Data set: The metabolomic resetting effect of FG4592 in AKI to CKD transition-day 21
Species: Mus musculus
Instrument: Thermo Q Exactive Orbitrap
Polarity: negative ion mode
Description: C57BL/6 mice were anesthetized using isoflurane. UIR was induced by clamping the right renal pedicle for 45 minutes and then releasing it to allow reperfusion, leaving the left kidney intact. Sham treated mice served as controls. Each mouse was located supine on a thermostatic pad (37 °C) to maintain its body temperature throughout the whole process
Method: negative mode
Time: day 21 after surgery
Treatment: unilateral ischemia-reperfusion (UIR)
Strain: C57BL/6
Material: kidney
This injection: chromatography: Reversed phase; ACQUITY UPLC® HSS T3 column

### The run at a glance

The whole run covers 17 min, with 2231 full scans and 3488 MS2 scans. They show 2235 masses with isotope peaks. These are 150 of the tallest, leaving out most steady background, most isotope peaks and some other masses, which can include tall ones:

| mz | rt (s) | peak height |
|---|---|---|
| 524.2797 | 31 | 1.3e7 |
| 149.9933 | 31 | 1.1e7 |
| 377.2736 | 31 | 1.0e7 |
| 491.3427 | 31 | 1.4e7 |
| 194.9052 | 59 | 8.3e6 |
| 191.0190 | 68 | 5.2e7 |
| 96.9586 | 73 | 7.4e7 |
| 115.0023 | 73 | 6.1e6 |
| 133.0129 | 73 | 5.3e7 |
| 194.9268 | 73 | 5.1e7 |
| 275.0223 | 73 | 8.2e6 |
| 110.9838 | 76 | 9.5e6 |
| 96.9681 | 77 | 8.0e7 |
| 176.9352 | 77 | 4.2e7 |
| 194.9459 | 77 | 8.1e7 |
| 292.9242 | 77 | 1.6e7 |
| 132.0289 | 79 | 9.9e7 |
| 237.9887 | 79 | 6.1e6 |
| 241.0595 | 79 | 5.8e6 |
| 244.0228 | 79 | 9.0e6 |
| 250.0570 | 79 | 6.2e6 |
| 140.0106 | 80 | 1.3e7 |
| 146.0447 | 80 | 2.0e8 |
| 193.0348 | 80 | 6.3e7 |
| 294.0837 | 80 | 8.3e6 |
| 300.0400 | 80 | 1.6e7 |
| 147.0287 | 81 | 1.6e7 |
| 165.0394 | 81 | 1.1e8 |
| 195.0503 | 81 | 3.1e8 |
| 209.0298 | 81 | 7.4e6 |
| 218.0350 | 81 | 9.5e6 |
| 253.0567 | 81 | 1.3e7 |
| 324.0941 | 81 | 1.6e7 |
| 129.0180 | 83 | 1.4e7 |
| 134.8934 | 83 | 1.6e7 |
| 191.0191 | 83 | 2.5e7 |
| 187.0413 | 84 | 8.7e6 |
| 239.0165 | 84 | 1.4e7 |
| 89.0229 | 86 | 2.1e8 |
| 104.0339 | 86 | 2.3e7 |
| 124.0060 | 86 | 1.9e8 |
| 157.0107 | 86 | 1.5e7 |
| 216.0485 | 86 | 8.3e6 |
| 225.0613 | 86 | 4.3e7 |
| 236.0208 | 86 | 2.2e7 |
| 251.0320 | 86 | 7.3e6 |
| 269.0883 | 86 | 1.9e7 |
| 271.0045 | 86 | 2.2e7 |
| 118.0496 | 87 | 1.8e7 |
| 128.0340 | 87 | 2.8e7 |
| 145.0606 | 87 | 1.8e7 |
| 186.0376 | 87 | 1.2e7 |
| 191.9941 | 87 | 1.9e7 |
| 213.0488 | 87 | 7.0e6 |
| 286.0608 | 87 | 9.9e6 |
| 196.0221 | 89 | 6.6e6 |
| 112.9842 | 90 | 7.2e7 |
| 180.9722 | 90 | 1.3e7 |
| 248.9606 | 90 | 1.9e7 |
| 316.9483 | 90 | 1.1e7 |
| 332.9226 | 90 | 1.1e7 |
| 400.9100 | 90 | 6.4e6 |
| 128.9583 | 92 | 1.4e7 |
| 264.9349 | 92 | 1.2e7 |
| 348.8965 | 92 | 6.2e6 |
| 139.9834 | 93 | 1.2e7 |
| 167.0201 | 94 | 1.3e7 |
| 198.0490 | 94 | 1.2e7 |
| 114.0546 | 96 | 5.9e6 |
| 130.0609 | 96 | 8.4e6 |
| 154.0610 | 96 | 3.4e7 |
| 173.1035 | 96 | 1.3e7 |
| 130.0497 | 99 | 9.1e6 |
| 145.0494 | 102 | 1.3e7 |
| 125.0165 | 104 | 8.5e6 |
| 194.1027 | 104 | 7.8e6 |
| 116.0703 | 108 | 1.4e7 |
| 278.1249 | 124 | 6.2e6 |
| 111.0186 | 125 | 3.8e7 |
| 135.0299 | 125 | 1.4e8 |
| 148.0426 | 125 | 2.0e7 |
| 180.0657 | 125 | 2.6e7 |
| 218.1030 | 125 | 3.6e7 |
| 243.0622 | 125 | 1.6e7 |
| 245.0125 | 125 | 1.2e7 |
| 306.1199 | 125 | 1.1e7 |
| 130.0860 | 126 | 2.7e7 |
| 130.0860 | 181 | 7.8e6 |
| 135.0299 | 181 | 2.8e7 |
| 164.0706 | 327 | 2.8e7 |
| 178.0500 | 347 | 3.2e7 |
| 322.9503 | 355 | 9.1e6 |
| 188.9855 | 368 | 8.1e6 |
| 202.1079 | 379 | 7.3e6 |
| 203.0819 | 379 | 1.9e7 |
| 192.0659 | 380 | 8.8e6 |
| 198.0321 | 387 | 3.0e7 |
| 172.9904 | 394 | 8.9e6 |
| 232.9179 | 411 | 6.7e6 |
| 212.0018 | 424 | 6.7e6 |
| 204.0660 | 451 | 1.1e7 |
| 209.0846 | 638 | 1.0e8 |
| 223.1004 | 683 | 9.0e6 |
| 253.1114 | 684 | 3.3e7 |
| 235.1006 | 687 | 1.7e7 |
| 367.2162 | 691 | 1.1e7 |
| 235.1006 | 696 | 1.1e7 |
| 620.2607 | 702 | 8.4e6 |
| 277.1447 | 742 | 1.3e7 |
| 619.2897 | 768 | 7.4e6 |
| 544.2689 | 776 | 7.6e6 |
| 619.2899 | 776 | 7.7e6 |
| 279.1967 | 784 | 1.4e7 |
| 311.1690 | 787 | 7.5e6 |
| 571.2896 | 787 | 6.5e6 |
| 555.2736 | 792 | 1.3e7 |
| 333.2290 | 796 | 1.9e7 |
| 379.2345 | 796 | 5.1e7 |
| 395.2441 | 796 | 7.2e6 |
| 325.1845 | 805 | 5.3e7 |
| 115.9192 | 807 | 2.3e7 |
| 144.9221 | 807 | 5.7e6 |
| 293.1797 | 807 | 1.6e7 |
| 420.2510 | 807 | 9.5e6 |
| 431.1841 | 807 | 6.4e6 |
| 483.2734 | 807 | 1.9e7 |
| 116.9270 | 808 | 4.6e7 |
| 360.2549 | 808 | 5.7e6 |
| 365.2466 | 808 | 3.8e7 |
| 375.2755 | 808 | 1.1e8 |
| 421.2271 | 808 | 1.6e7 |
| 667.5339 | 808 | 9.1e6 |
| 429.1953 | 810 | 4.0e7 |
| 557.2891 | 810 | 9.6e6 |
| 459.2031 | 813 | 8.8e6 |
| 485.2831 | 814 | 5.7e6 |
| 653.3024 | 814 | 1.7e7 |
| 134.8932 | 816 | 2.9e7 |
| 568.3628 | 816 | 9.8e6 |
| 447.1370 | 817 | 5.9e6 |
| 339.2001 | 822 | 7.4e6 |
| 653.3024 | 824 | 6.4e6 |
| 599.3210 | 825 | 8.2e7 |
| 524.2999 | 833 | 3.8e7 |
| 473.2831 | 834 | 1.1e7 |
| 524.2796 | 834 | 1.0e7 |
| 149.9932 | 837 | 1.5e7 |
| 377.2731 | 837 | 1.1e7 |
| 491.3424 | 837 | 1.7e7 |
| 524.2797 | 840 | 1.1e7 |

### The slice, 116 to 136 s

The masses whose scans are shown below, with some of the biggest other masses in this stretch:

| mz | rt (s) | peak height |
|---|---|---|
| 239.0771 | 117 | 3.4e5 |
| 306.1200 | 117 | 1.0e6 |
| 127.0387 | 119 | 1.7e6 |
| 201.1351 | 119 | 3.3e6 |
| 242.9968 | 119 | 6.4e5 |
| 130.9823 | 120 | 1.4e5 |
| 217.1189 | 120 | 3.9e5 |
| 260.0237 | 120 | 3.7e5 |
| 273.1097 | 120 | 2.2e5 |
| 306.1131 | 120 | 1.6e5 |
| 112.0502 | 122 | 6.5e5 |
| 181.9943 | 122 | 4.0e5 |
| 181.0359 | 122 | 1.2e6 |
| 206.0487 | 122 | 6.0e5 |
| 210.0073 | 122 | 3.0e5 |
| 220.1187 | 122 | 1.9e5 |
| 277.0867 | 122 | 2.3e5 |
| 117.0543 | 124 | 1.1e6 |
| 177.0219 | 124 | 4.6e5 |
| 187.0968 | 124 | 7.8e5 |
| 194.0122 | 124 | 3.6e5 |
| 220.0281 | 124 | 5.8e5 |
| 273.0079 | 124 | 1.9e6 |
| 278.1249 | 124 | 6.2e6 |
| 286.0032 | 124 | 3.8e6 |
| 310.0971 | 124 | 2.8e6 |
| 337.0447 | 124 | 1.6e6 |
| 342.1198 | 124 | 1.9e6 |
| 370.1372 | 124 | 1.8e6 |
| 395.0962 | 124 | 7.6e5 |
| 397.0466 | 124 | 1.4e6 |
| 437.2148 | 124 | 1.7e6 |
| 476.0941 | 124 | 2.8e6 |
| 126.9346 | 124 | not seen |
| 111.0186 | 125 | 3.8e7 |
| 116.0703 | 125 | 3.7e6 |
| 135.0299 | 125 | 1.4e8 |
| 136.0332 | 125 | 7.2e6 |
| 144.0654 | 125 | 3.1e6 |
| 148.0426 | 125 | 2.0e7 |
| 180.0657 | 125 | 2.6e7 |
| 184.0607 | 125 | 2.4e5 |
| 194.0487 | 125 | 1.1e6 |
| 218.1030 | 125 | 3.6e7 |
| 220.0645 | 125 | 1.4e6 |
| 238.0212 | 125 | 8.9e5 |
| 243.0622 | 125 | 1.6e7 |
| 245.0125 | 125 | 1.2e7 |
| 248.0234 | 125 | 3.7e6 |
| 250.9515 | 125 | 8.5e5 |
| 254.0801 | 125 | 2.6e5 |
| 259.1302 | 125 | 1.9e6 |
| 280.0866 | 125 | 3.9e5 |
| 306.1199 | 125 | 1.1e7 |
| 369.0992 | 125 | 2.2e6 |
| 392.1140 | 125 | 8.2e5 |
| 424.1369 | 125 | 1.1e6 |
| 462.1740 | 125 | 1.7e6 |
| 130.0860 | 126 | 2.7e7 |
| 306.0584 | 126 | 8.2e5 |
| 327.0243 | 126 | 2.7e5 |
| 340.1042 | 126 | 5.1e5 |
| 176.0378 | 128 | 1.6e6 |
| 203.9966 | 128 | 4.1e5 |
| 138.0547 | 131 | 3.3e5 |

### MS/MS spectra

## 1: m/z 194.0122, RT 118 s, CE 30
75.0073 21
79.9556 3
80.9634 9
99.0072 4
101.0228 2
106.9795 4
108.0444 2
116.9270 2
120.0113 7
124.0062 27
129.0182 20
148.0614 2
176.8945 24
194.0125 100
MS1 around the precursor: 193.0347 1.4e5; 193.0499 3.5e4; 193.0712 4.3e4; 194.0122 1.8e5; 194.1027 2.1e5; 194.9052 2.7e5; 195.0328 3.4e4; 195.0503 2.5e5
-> By mass alone: 75.0073 C2H3O3-. The spectrum may be mixed.

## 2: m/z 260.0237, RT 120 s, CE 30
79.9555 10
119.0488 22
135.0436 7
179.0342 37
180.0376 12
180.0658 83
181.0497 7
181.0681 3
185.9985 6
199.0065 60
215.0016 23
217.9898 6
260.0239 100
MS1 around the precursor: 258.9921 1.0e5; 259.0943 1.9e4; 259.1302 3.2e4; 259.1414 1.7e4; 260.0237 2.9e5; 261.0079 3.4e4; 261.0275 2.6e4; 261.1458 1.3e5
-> Ranked ion formulas (unconfirmed): C9H10NO6S- 0.51. The first would be C9H11NO6S as [M-H]-. Assuming C9H10NO6S-: assigned ions: 215.0016 C8H7O5S-, 199.0065 C8H7O4S-, 181.0497 C9H9O4-, 180.0658 C9H10NO3-, 179.0342 C9H7O4-, 135.0436 C8H7O2-, 119.0488 C8H7O-. Losses from the precursor: CH3NO to 215.0016, SO3 to 180.0658.

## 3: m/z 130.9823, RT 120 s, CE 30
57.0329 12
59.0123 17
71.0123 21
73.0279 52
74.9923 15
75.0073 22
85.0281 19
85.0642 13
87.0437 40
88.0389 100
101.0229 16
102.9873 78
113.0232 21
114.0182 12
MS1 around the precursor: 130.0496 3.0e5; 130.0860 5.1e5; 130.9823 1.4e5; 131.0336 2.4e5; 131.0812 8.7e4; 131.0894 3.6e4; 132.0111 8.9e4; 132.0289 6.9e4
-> Losses from the precursor: CO to 102.9873. The spectrum may be mixed.

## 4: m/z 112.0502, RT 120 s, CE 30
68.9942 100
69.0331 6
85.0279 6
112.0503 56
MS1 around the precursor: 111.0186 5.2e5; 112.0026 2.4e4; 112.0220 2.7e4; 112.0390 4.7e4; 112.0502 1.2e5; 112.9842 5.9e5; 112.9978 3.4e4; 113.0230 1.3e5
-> Ion formula probably C4H6N3O-. The spectrum may be mixed.

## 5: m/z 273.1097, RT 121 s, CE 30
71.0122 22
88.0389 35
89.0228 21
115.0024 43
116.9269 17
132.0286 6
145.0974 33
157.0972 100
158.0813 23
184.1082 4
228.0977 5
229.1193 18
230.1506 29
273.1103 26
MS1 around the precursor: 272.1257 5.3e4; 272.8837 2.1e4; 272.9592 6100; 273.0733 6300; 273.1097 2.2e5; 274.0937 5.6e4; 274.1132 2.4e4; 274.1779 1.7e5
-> Ion C11H17N2O6-, likely [M-H]- of C11H18N2O6; structure open. This scan alone may not settle the call.
Assigned peaks: m/z 71.0122 C3H3O2-; m/z 88.0389 C3H6NO2-; m/z 89.0228 C3H5O3-; m/z 115.0024 C4H3O4-; m/z 132.0286 C4H6NO4-; m/z 145.0974 C6H13N2O2-; m/z 157.0972 C7H13N2O2-; m/z 158.0813 C7H12NO3-; m/z 229.1193 C10H17N2O4-

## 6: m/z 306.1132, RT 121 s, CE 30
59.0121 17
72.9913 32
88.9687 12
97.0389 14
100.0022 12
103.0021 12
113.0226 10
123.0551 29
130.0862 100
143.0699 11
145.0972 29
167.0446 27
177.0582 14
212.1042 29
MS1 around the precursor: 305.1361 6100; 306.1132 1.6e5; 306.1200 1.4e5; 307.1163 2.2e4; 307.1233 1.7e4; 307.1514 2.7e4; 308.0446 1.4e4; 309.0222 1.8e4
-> Ranked ion formulas (unconfirmed): C11H20N3O5S- 0.11. By mass alone: 103.0021 C3H3O4-, 100.0022 C3H2NO3-, 72.9913 C2HO3-, 59.0121 C2H3O2-.

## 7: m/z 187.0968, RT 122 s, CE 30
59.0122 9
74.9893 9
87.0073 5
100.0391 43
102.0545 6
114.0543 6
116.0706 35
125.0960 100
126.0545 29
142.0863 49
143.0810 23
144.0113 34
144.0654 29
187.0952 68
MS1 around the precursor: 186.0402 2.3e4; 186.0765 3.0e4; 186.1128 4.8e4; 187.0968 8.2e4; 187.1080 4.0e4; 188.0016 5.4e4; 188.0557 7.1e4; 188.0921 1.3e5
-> [M-H]- of C9H16O4; best candidate, uncertain: Azelaic acid, O=C(O)CCCCCCCC(=O)O. Some main peaks are unassigned, so the spectrum may be mixed.

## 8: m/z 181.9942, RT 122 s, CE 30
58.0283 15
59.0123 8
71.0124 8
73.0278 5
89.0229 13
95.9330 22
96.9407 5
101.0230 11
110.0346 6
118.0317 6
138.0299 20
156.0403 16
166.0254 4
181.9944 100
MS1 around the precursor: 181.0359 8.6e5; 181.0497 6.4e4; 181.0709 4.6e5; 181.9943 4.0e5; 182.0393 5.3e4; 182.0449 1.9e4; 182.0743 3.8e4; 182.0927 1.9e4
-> [M-H]- of C4H9NO3S2; best candidate, uncertain: O=S(O)(=S)N1CCOCC1.
Structure candidates for C4H9NO3S2 [M-H]-, most likely first: O=S(O)(=S)N1CCOCC1 (54%); none of these (46%)
Assigned peaks: m/z 58.0283 C2H4NO-; m/z 59.0123 C2H3O2-; m/z 71.0124 C3H3O2-; m/z 73.0278 C3H5O2-; m/z 89.0229 C3H5O3-; m/z 96.9407 HO2S2-; m/z 101.0230 C4H5O3-; m/z 118.0317 C4H8NOS-; m/z 181.9944 C4H8NO3S2- precursor

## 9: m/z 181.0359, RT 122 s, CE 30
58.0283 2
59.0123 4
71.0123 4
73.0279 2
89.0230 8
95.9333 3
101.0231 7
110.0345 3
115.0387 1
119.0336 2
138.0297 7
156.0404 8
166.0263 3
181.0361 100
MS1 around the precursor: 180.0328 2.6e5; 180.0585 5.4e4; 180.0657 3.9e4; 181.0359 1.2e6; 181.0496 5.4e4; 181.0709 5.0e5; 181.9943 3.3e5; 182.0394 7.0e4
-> The ion is C6H5N4O3-.

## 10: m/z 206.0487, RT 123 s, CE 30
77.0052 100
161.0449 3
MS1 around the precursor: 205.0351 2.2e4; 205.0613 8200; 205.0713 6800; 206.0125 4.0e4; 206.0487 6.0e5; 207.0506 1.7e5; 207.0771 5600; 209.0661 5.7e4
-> Losses from the precursor: C5H7NO3 to 77.0052.

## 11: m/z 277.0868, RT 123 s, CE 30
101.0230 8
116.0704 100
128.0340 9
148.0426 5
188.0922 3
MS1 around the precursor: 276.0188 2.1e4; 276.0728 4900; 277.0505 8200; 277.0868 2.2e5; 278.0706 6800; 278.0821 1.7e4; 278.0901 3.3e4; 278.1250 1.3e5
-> Ranked ion formulas (unconfirmed): C10H17N2O5S- 0.24. By mass alone: 116.0704 C5H10NO2-.

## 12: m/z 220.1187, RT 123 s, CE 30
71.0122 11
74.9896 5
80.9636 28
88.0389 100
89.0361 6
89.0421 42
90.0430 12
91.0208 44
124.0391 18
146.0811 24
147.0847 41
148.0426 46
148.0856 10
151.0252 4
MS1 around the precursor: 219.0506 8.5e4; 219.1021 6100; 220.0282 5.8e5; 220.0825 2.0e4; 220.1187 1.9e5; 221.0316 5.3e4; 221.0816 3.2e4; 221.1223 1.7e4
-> Ion formula probably C9H18NO5-. Some main peaks are unassigned, so the spectrum may be mixed. The spectrum may be mixed.

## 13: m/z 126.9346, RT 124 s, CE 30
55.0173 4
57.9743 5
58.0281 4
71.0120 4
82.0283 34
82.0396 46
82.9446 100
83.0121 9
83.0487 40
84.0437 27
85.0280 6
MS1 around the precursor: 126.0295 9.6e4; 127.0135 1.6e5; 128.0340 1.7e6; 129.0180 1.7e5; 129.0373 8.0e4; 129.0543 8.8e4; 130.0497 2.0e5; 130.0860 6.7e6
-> Likely Dichloroacetic acid, O=C(O)C(Cl)Cl (C2H2Cl2O2, [M-H]-).

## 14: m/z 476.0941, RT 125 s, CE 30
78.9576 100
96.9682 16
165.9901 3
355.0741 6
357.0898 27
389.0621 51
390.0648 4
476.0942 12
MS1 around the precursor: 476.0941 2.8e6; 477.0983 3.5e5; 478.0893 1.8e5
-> Likely inorganic or metal-containing ion.

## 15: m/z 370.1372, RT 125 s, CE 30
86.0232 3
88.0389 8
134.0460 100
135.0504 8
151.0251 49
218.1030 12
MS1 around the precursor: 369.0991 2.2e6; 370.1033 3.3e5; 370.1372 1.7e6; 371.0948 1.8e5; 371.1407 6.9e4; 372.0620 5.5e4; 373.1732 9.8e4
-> By mass alone: 88.0389 C3H6NO2-.

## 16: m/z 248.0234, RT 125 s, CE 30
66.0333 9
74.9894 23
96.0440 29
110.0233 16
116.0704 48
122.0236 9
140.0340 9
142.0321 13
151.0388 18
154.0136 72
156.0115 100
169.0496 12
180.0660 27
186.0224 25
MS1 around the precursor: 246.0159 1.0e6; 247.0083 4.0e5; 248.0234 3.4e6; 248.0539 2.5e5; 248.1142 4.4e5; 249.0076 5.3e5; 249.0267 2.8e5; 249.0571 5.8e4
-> Ranked ion formulas (unconfirmed): C8H10NO6S- 0.73. The first would be C8H11NO6S as [M-H]-. Assuming C8H10NO6S-: peaks explained: 186.0224 C7H8NO3S-, 169.0496 C8H9O4-, 156.0115 C6H6NO2S-, 154.0136 C6H4NO4-, 151.0388 C8H7O3-, 142.0321 C6H8NOS-, 140.0340 C6H6NO3-, 122.0236 C6H4NO2-, 116.0704 C5H10NO2-, 110.0233 C5H4NO2-, 96.0440 C5H6NO-, 74.9894 C2H3OS-, 66.0333 C4H4N-.

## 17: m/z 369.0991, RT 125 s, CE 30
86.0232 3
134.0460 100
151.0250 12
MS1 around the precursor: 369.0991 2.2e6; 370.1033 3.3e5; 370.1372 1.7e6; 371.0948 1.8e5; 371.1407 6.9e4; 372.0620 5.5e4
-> Ranked ion formulas (unconfirmed): C12H21N2O9S- 0.10.

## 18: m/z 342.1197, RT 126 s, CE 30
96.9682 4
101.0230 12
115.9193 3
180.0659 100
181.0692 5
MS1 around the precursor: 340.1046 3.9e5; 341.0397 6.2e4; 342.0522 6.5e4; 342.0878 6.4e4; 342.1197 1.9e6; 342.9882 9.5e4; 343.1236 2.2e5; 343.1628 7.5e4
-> Ion C15H20NO8-, likely [M-H]- of C15H21NO8; structure open.
Structure candidates for C15H21NO8 [M-H]-, most likely first: beta-Glucopyranosyl-O-tyrosine, NC(Cc1ccc(OC2OC(CO)C(O)C(O)C2O)cc1)C(=O)O (6%); NC(Cc1ccc(O)cc1)C(=O)OCC1(O)OC(CO)C(O)C1O (5%); none of these (89%)
Assigned peaks: m/z 101.0230 C4H5O3-; m/z 180.0659 C9H10NO3-

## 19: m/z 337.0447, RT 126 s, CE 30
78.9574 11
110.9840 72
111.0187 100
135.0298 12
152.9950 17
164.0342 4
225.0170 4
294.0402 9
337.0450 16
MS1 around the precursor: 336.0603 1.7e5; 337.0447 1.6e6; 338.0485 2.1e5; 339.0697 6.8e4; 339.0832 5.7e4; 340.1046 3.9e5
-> [M-H]- of C10H15N2O9P; best candidate, uncertain: COP(=O)(O)OCC1OC(n2ccc(=O)[nH]c2=O)C(O)C1O.
Structure candidates for C10H15N2O9P [M-H]-, most likely first: COP(=O)(O)OCC1OC(n2ccc(=O)[nH]c2=O)C(O)C1O (67%); none of these (33%)
Assigned peaks: m/z 78.9574 O3P-; m/z 110.9840 CH4O4P-; m/z 152.9950 C3H6O5P-; m/z 337.0450 C10H14N2O9P- precursor

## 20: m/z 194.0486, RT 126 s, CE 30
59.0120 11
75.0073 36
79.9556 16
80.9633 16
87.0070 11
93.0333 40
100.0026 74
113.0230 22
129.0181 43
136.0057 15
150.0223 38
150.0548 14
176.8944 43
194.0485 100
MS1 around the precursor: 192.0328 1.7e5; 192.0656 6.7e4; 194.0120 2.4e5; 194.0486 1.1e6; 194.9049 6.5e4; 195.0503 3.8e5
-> By mass alone: 87.0070 C3H3O3-, 75.0073 C2H3O3-, 59.0120 C2H3O2-.

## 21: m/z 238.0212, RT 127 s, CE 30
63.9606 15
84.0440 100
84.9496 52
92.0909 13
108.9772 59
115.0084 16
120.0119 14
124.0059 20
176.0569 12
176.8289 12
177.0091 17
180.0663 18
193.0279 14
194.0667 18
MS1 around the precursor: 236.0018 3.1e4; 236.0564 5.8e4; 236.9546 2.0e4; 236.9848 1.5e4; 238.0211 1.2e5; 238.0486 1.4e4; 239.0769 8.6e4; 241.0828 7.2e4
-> Losses from the precursor: C5H7NO3 to 108.9772.

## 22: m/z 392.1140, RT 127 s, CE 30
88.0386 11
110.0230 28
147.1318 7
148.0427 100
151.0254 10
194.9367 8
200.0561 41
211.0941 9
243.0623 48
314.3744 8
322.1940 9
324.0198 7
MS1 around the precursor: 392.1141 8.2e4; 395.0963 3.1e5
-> The ion is C13H21F3NO9-. Another ion of the same compound would help confirm this.
Assigned peaks: m/z 88.0386 C3H6NO2-

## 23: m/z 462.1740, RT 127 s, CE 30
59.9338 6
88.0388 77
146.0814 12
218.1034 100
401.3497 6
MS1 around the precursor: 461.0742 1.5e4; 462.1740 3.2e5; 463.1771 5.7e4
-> Ranked ion formulas (unconfirmed): C16H33NO12P- 0.31; C23H28NO9- 0.14. By mass alone: 88.0388 C3H6NO2-.

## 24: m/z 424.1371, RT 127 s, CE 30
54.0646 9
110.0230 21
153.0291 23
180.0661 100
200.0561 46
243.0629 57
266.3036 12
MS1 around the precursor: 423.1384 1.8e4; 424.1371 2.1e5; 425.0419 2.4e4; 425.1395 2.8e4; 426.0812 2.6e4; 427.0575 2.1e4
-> Ranked ion formulas (unconfirmed): C16H27NO10P- 0.55; C15H26N3O9S- 0.16. The first would be C16H28NO10P as [M-H]-. Assuming C16H27NO10P-: peaks explained: 200.0561 C8H10NO5-, 180.0661 C9H10NO3-, 153.0291 C4H10O4P-, 110.0230 C5H4NO2-.

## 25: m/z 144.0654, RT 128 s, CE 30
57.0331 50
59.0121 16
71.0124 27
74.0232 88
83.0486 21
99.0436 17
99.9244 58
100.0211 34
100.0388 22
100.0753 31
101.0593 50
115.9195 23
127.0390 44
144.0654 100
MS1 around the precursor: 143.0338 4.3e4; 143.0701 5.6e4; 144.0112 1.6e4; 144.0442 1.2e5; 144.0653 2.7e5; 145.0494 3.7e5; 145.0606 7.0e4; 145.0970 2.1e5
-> Ion formula probably C6H10NO3-.
Assigned peaks: m/z 57.0331 C3H5O-; m/z 59.0121 C2H3O2-; m/z 71.0124 C3H3O2-; m/z 74.0232 C2H4NO2-; m/z 83.0486 C5H7O-; m/z 99.0436 C5H7O2-; m/z 100.0388 C4H6NO2-; m/z 100.0753 C5H10NO-; m/z 101.0593 C5H9O2-; m/z 127.0390 C6H7O3-; m/z 144.0654 C6H10NO3- precursor

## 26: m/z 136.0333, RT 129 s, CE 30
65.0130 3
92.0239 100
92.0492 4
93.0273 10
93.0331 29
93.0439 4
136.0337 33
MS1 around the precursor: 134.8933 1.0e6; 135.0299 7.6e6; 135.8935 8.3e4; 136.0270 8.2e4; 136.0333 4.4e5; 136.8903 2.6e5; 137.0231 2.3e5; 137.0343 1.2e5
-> The ion is C5H3N4O-. The selected precursor is its M+1 isotope peak.

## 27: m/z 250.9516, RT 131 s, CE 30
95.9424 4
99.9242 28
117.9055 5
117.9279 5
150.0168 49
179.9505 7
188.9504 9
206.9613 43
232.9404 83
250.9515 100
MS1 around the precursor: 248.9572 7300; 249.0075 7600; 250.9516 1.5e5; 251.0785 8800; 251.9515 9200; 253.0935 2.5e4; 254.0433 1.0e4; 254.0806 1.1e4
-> Likely inorganic or metal-containing ion.

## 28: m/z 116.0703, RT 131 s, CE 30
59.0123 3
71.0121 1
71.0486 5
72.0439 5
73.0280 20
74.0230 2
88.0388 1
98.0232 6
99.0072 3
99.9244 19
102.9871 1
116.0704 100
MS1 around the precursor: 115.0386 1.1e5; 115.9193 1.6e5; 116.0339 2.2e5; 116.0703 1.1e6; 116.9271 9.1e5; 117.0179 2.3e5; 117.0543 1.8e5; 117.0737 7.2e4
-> Tentatively VALINE, CC(C)C(N)C(=O)O or a related isomer (C5H11NO2, [M-H]-).
Structure candidates for C5H11NO2 [M-H]-, most likely first: VALINE, CC(C)C(N)C(=O)O (26%); Norvaline, CCCC(N)C(=O)O (3%); none of these (71%)
Assigned peaks: m/z 59.0123 C2H3O2-; m/z 71.0486 C4H7O-; m/z 72.0439 C3H6NO-; m/z 73.0280 C3H5O2-; m/z 74.0230 C2H4NO2-; m/z 116.0704 C5H10NO2- precursor

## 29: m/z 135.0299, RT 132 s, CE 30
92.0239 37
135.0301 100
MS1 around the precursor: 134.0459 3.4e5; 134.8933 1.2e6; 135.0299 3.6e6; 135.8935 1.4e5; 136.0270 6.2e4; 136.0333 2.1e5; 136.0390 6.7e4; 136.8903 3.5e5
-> The ion is C5H3N4O-. This scan alone may not settle the call.
Assigned peaks: m/z 92.0239 C4H2N3-; m/z 135.0301 C5H3N4O- precursor

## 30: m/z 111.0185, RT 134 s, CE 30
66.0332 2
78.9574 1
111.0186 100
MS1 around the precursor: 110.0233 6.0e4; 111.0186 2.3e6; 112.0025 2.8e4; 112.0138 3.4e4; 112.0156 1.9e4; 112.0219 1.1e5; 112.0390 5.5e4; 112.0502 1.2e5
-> Ion formula probably C4H3N2O2-. This scan alone may not settle the call.

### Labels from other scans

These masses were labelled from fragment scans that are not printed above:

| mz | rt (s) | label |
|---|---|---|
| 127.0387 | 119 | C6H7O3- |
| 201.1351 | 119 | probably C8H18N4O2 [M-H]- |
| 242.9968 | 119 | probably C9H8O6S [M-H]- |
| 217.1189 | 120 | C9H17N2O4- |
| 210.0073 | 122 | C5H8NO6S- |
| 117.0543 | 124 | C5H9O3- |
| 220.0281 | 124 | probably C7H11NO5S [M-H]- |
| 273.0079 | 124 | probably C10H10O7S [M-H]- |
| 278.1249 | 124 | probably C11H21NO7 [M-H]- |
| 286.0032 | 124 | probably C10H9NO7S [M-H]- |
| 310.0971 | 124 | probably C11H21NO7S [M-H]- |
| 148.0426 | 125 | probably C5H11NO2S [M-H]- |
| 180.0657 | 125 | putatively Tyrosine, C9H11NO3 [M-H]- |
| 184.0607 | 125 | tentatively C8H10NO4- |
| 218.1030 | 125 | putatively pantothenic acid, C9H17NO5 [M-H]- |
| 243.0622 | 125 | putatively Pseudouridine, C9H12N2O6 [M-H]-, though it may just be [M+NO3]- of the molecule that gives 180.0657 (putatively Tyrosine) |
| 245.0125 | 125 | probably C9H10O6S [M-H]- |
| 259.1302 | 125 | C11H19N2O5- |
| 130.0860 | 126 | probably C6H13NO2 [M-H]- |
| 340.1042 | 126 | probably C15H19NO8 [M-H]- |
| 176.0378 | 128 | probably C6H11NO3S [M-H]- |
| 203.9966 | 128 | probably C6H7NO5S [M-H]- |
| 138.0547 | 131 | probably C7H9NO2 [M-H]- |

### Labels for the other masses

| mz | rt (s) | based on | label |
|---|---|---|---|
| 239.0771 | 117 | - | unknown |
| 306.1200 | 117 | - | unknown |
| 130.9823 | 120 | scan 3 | unknown |
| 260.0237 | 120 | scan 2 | unknown |
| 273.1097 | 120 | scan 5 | probably C11H18N2O6 [M-H]- |
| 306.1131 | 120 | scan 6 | unknown |
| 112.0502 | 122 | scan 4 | tentatively C4H6N3O- (the spectrum may be mixed) |
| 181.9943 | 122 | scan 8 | tentatively O=S(O)(=S)N1CCOCC1, C4H9NO3S2 [M-H]- |
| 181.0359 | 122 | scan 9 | probably C6H5N4O3- |
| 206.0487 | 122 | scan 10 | unknown |
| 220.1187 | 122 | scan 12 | tentatively C9H18NO5- (the spectrum may be mixed) |
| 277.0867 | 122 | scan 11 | unknown |
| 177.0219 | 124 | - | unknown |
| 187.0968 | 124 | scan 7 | tentatively Azelaic acid, C9H16O4 [M-H]- (the spectrum may be mixed) |
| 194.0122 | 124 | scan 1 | unknown |
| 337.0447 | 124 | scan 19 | tentatively COP(=O)(O)OCC1OC(n2ccc(=O)[nH]c2=O)C(O)C1O, C10H15N2O9P [M-H]- |
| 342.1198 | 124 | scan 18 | probably C15H21NO8 [M-H]- |
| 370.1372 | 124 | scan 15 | unknown |
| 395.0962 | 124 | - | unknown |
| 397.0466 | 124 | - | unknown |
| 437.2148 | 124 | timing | probably [2M-H]- of the molecule that gives 218.1030 (putatively pantothenic acid) |
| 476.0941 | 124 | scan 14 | probably an inorganic or metal-containing ion |
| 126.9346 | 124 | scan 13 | likely Dichloroacetic acid, C2H2Cl2O2 [M-H]- (not in the survey scan, so doubtful) |
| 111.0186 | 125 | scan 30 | tentatively C4H3N2O2- |
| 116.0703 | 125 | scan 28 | tentatively VALINE or an isomer, C5H11NO2 [M-H]- |
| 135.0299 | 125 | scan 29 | probably C5H3N4O- |
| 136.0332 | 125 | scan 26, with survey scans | probably an isotope peak of 135.0299 |
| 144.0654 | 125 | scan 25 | tentatively C6H10NO3- |
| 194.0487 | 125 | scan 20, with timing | probably [M+HCOO]- of the molecule that gives 148.0426 (C5H11NO2S) |
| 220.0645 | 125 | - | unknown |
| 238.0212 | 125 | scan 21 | unknown |
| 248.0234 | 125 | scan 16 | unknown |
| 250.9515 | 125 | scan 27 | probably an inorganic or metal-containing ion |
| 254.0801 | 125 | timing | probably [M+Cl]- of the molecule that gives 218.1030 (putatively pantothenic acid) |
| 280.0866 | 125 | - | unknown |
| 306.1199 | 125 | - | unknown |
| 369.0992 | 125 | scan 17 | unknown |
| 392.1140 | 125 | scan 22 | probably C13H21F3NO9- |
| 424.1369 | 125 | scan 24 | unknown |
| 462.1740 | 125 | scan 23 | unknown |
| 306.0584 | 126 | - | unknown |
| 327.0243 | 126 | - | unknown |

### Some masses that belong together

- At 125 s, 3 masses probably come from one molecule, putatively pantothenic acid (C9H17NO5): 218.1030 [M-H]-, 254.0801 [M+Cl]- and 437.2148 [2M-H]-.
- At 125 s, 2 masses probably come from one molecule, C5H11NO2S: 148.0426 [M-H]- and 194.0487 [M+HCOO]-.